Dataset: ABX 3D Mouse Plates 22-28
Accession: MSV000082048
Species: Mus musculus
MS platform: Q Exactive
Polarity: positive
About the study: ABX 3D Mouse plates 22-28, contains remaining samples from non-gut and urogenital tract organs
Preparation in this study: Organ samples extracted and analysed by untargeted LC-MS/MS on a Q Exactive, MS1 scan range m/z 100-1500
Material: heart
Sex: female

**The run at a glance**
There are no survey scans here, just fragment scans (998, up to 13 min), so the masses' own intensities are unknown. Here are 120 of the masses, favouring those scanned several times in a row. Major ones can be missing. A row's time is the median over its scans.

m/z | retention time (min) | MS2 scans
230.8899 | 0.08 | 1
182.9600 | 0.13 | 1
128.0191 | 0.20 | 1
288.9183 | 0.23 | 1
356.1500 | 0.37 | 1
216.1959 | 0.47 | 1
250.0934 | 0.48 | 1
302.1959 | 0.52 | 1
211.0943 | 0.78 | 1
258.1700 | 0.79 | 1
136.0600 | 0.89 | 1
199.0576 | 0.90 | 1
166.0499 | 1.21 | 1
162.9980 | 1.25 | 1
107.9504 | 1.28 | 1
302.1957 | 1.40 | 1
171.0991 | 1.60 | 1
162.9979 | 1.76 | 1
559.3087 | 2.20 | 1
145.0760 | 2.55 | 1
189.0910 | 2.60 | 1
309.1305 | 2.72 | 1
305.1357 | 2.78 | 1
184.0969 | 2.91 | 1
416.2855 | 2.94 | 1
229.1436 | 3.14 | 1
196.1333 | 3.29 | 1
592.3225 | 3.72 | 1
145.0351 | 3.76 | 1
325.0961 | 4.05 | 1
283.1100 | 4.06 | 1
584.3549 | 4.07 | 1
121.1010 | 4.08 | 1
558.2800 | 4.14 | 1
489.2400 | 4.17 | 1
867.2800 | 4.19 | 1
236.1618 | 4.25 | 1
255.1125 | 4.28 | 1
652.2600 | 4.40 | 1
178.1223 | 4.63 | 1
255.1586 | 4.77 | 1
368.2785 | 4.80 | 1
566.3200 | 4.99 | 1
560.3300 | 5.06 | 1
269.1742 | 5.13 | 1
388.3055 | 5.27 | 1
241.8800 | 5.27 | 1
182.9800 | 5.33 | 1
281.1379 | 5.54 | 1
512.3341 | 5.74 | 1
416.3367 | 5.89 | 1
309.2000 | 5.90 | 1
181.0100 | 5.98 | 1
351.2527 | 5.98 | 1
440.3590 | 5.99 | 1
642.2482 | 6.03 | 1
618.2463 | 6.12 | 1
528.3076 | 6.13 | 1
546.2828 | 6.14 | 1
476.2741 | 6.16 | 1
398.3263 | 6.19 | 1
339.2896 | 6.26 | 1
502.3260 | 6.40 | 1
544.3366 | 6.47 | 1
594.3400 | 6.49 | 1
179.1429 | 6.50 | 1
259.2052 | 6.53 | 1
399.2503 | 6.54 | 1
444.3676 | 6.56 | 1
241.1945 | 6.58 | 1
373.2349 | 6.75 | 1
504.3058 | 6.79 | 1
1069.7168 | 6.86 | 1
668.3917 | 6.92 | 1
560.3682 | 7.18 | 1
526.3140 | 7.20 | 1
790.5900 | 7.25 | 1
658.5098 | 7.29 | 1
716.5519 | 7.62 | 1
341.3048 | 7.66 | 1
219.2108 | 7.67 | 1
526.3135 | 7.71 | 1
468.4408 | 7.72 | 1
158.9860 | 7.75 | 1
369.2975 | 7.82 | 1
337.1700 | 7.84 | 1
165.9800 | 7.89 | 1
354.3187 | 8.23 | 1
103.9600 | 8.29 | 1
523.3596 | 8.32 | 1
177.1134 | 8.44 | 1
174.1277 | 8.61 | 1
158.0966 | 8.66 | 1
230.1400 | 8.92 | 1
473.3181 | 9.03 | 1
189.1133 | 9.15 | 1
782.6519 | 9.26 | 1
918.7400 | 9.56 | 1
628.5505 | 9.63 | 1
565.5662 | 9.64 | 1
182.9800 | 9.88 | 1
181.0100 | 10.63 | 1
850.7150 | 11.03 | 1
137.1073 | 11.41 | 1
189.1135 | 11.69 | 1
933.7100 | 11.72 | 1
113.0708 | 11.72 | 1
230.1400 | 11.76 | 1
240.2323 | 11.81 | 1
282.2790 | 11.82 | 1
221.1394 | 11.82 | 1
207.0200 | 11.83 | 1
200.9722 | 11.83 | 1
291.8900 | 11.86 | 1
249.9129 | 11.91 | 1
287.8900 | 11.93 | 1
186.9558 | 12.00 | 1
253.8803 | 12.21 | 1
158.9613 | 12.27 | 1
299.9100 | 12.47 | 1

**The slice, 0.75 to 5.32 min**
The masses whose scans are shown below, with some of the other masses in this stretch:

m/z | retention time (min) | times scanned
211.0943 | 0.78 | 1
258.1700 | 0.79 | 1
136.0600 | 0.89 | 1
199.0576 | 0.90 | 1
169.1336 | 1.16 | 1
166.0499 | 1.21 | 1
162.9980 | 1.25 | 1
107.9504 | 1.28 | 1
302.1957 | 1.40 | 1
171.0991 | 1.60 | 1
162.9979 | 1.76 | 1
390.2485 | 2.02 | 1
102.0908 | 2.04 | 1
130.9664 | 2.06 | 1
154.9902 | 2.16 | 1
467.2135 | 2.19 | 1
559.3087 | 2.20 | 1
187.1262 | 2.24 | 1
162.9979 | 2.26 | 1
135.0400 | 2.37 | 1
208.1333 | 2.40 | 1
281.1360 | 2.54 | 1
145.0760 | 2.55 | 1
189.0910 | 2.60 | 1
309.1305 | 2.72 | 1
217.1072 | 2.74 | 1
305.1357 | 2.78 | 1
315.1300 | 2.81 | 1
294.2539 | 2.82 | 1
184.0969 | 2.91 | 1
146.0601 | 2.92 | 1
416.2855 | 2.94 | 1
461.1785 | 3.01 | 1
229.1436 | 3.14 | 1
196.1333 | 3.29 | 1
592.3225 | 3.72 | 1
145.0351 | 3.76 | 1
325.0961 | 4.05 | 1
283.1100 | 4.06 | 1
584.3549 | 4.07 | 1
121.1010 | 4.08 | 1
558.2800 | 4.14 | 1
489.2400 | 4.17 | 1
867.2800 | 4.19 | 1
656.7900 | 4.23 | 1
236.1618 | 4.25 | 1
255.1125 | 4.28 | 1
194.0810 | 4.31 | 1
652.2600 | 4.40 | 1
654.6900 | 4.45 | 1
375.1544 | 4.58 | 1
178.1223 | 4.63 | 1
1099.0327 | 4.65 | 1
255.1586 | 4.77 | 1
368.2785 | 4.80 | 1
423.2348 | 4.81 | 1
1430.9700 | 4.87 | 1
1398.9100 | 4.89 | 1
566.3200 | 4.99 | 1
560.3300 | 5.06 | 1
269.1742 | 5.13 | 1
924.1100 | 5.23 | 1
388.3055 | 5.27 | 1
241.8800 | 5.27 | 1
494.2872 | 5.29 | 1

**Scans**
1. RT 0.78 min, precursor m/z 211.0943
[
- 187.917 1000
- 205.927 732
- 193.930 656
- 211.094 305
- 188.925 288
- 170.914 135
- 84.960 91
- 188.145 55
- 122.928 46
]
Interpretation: Likely inorganic or metal-containing ion. (p = 0.80)

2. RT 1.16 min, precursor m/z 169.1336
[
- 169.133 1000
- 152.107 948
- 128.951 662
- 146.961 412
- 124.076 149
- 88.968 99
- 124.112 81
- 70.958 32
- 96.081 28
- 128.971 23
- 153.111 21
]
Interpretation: Tentative composition C9H17N2O+. This ion alone may not settle the call.

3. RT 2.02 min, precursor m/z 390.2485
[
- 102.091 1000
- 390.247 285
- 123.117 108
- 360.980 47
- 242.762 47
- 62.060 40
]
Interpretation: Tentative composition C19H36NO7+. This scan alone may not settle the call. (p = 0.70).
Peak assignments: m/z 62.060 C2H8NO+ | m/z 102.091 C5H12NO+ | m/z 123.117 C9H15+ | m/z 390.247 C19H36NO7+ (precursor)

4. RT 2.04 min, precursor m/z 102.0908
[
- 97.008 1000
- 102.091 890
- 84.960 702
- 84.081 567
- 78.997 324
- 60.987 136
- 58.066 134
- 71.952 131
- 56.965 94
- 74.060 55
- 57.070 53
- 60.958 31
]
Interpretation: Composition C5H12NO+; not identified further. Some main peaks are unassigned, so the spectrum may be mixed.

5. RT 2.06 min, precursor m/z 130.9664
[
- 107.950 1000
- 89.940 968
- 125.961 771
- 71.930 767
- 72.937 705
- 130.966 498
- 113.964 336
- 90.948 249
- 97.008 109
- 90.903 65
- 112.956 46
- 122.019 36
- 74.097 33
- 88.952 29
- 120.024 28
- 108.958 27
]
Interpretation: Likely inorganic or metal-containing ion. (p = 0.80)

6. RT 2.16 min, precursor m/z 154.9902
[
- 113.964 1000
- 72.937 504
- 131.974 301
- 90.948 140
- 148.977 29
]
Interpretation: Likely inorganic or metal-containing ion. (p = 0.80)

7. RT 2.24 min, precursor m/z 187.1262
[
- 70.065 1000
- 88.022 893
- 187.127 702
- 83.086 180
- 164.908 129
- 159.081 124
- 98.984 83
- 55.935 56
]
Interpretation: Ion C9H19N2S+, likely [M+H]+ of C9H18N2S; structure open. (p = 0.79).
Chance of each structure for C9H18N2S [M+H]+: 0.11 1,3-diethyl-1,3-diazepane-2-thione, CCN1CCCCN(CC)C1=S | 0.05 3-butyl-2,3,6,7-tetrahydro-1,4-thiazepin-5-amine, CCCCC1CSCCC(N)=N1 | 0.84 not listed
Peak assignments: m/z 70.065 C4H8N+ loss of C5H11NS | m/z 83.086 C6H11+ loss of C3H8N2S | m/z 88.022 C3H6NS+ loss of C6H13N | m/z 187.127 C9H19N2S+ (precursor)

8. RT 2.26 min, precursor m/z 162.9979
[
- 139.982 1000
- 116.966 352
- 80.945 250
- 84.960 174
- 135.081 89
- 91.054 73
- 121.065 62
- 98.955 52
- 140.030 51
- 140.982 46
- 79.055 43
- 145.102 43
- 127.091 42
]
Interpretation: Likely inorganic or metal-containing ion. (p = 0.80)

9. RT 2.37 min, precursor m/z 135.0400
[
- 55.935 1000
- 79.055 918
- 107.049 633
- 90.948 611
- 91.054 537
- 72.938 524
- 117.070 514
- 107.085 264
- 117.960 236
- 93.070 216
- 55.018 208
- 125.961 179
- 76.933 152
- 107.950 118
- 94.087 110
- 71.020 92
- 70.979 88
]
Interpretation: Small ions: 79.055 C6H7+.

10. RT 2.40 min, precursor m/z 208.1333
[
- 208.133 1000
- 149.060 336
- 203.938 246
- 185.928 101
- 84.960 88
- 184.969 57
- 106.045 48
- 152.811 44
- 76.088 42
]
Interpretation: Tentative composition C12H18NO2+.

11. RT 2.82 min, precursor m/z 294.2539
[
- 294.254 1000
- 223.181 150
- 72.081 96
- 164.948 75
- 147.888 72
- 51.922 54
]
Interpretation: Ion C17H32N3O+, likely [M+H]+ of C17H31N3O; structure open. (p = 0.89).
Peak assignments: m/z 72.081 C4H10N+ | m/z 223.181 C13H23N2O+ loss of C4H9N | m/z 294.254 C17H32N3O+ (precursor)

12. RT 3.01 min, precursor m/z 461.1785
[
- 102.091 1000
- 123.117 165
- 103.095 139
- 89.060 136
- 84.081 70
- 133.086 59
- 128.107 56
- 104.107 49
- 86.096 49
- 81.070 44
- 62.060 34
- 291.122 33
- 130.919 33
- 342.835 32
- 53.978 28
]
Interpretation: Small ions: 133.086 C6H13O3+, 123.117 C9H15+, 102.091 C5H12NO+, 89.060 C4H9O2+, 84.081 C5H10N+.

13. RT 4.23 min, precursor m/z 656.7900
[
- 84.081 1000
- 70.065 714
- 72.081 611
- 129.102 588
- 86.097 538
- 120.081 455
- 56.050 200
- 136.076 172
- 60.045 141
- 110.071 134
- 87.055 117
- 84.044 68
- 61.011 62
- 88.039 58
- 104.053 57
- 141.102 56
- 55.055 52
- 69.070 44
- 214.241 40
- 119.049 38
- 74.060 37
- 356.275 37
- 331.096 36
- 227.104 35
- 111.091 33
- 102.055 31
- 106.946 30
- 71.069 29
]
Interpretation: Small ions: 136.076 C8H10NO+, 129.102 C6H13N2O+, 120.081 C8H10N+, 110.071 C5H8N3+, 88.039 C3H6NO2+, 87.055 C3H7N2O+, 86.097 C5H12N+, 84.081 C5H10N+, 84.044 C4H6NO+, 72.081 C4H10N+, 70.065 C4H8N+, 60.045 C2H6NO+, 56.050 C3H6N+, 55.055 C4H7+.

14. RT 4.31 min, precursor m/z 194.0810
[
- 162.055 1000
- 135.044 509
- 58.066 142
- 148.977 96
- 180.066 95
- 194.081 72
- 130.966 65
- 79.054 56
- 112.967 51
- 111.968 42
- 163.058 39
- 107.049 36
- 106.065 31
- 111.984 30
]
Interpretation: Ion C10H12NO3+, likely [M+H]+ of C10H11NO3; structure open. (p = 0.82).
Peak assignments: m/z 58.066 C3H8N+ loss of C7H4O3 | m/z 79.054 C6H7+ loss of C4H5NO3 | m/z 135.044 C8H7O2+ loss of C2H5NO | m/z 162.055 C9H8NO2+ loss of CH4O | m/z 180.066 C9H10NO3+ loss of CH2 | m/z 194.081 C10H12NO3+ (precursor)

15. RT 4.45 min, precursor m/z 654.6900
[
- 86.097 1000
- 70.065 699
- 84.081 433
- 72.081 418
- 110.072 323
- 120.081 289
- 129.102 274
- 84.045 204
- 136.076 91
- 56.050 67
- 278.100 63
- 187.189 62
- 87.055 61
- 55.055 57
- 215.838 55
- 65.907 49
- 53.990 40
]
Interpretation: Ranked ion formulas (unconfirmed): C46H88N+, score 0.80. Small ions: 120.081 C8H10N+, 86.097 C5H12N+, 84.081 C5H10N+, 72.081 C4H10N+, 70.065 C4H8N+, 56.050 C3H6N+.

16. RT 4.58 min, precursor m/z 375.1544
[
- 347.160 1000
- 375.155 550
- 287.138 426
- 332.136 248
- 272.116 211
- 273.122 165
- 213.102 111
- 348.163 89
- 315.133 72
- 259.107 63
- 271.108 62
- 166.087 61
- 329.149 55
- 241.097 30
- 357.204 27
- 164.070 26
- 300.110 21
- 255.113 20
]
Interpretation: Ion C19H23N2O6+, likely [M+H]+ of C19H22N2O6; structure open. (p = 0.87).
Chance of each structure for C19H22N2O6 [M+H]+: 0.27 Cc1c(C=O)[nH]c(Cc2[nH]c(C=O)c(C)c2CCC(=O)O)c1CCC(=O)O | 0.04 COC(=O)CCc1c(C=O)[nH]c(C=C2NC(=O)C(CCC(=O)O)=C2C)c1C (in silico) | 0.03 COC(=O)CCc1c(C=C2NC(=O)C(C)=C2CCC(=O)O)[nH]c(C=O)c1C (in silico) | 0.66 not listed
Peak assignments: m/z 166.087 C9H12NO2+ | m/z 213.102 C13H13N2O+ loss of C6H10O5 | m/z 259.107 C14H15N2O3+ loss of C5H8O3 | m/z 271.108 C15H15N2O3+ loss of C4H8O3 | m/z 272.116 C15H16N2O3+• | m/z 287.138 C16H19N2O3+ loss of C3H4O3 | m/z 315.133 C17H19N2O4+ loss of C2H4O2 | m/z 329.149 C18H21N2O4+ loss of CH2O2 | m/z 332.136 C17H20N2O5+• | m/z 347.160 C18H23N2O5+ loss of CO | m/z 375.155 C19H23N2O6+ (precursor)

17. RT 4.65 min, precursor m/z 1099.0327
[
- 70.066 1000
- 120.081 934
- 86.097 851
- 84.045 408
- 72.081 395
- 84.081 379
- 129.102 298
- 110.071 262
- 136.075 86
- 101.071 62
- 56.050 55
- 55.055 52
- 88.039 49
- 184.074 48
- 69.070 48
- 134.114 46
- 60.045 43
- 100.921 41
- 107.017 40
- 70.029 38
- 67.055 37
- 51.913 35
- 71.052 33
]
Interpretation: Small ions: 136.075 C8H10NO+, 129.102 C6H13N2O+, 120.081 C8H10N+, 110.071 C5H8N3+, 101.071 C4H9N2O+, 86.097 C5H12N+, 84.081 C5H10N+, 84.045 C4H6NO+, 72.081 C4H10N+, 70.066 C4H8N+, 56.050 C3H6N+, 55.055 C4H7+.

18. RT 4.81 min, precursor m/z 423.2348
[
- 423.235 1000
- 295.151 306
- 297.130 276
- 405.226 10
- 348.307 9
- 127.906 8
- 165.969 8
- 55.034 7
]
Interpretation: Composition C21H36NaO7+; not identified further. (p = 0.91).
Peak assignments: m/z 295.151 C14H24NaO5+ loss of C7H12O2 | m/z 297.130 C13H22NaO6+ loss of C8H14O | m/z 423.235 C21H36NaO7+ (precursor)

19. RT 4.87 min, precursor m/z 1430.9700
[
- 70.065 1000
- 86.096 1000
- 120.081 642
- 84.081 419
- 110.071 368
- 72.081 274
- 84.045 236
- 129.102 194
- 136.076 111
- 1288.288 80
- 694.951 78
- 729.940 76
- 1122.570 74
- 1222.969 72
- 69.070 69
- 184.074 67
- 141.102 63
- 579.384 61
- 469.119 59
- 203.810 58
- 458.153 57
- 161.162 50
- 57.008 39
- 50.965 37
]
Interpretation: Small ions: 141.102 C7H13N2O+, 136.076 C8H10NO+, 129.102 C6H13N2O+, 120.081 C8H10N+, 110.071 C5H8N3+, 86.096 C5H12N+, 84.081 C5H10N+, 84.045 C4H6NO+, 72.081 C4H10N+, 70.065 C4H8N+, 69.070 C5H9+.

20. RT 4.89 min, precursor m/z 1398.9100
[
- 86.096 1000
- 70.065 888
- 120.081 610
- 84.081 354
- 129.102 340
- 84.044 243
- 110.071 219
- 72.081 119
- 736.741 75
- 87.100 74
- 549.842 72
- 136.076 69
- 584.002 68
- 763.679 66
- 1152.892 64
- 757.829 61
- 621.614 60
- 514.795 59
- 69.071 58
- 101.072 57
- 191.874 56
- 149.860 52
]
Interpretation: Small ions: 136.076 C8H10NO+, 129.102 C6H13N2O+, 120.081 C8H10N+, 110.071 C5H8N3+, 101.072 C4H9N2O+, 86.096 C5H12N+, 84.081 C5H10N+, 84.044 C4H6NO+, 72.081 C4H10N+, 70.065 C4H8N+.

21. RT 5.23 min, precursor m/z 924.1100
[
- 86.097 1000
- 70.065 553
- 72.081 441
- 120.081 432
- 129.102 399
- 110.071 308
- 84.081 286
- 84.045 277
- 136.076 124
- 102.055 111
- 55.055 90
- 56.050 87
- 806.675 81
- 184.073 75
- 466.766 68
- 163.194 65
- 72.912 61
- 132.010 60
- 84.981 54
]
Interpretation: Small ions: 136.076 C8H10NO+, 129.102 C6H13N2O+, 120.081 C8H10N+, 110.071 C5H8N3+, 102.055 C4H8NO2+, 86.097 C5H12N+, 84.081 C5H10N+, 84.045 C4H6NO+, 72.081 C4H10N+, 70.065 C4H8N+, 56.050 C3H6N+, 55.055 C4H7+.

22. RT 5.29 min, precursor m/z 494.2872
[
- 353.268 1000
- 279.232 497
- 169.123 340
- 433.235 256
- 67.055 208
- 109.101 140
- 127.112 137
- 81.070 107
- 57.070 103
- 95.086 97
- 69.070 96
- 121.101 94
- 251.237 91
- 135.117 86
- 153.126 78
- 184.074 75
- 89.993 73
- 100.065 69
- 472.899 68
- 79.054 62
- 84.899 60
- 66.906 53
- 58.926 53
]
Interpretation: Composition C23H45NO8P+; not identified further. (p = 0.99). Class: Glycerophospholipids.
Peak assignments: m/z 57.070 C4H9+ | m/z 67.055 C5H7+ | m/z 69.070 C5H9+ | m/z 79.054 C6H7+ | m/z 81.070 C6H9+ | m/z 95.086 C7H11+ | m/z 109.101 C8H13+ | m/z 121.101 C9H13+ | m/z 127.112 C8H15O+ | m/z 135.117 C10H15+ | m/z 153.126 C10H17O+ | m/z 169.123 C10H17O2+ | m/z 184.074 C5H15NO4P+ | m/z 251.237 C17H31O+ | m/z 279.232 C18H31O2+ | m/z 353.268 C21H37O4+ loss of C2H8NO4P | m/z 433.235 C21H38O7P+ loss of C2H7NO

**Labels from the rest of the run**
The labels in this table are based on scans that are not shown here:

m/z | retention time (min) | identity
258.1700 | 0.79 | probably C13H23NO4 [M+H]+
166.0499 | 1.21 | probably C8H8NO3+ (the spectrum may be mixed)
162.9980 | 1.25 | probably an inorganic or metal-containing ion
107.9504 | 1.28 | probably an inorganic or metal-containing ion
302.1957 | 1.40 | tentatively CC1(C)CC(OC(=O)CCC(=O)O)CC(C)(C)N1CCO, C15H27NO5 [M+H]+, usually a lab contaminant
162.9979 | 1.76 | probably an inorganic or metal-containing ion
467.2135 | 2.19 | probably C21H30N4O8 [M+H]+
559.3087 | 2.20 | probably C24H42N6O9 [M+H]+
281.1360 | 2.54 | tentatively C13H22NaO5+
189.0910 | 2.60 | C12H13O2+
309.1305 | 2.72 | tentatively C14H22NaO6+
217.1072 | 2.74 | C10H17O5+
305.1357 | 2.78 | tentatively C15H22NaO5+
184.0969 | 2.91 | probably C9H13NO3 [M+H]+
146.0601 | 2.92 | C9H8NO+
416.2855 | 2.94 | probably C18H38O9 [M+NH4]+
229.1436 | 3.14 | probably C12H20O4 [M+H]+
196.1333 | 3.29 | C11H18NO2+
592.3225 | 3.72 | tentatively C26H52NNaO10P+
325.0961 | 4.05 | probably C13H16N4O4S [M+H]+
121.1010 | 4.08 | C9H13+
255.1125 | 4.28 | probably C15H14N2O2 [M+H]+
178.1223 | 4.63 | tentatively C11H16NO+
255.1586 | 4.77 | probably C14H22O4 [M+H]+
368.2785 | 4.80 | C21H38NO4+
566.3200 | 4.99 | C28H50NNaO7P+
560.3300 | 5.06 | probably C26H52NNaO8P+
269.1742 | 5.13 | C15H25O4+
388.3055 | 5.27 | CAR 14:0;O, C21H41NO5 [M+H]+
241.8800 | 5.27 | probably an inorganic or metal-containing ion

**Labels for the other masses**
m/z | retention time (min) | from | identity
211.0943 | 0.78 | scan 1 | probably an inorganic or metal-containing ion
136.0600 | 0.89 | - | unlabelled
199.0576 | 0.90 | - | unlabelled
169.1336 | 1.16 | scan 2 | tentatively C9H17N2O+
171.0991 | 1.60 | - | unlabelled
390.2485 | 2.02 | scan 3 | tentatively C19H36NO7+
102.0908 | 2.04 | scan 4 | probably C5H12NO+ (the spectrum may be mixed)
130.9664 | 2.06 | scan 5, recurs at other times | probably an inorganic or metal-containing ion (perhaps background, or a peak's tail)
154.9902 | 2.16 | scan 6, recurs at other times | probably an inorganic or metal-containing ion (perhaps background, or a peak's tail)
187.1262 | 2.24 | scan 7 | probably C9H18N2S [M+H]+
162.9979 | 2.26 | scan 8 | probably an inorganic or metal-containing ion
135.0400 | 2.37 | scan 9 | unlabelled
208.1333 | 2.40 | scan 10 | tentatively C12H18NO2+
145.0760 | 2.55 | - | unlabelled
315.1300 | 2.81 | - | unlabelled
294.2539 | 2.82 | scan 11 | probably C17H31N3O [M+H]+
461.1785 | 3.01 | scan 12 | unlabelled
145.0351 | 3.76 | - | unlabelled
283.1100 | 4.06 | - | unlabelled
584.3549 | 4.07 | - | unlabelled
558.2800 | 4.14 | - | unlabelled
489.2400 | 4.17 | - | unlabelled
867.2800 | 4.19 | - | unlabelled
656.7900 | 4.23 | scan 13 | unlabelled
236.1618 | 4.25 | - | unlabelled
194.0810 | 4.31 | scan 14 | probably C10H11NO3 [M+H]+
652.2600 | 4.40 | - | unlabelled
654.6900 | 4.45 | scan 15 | unlabelled
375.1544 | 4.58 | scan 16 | probably C19H22N2O6 [M+H]+
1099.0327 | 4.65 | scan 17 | unlabelled
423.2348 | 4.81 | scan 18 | C21H36NaO7+
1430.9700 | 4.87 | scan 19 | unlabelled
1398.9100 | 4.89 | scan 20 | unlabelled
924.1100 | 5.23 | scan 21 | unlabelled
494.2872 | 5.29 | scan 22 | C23H45NO8P+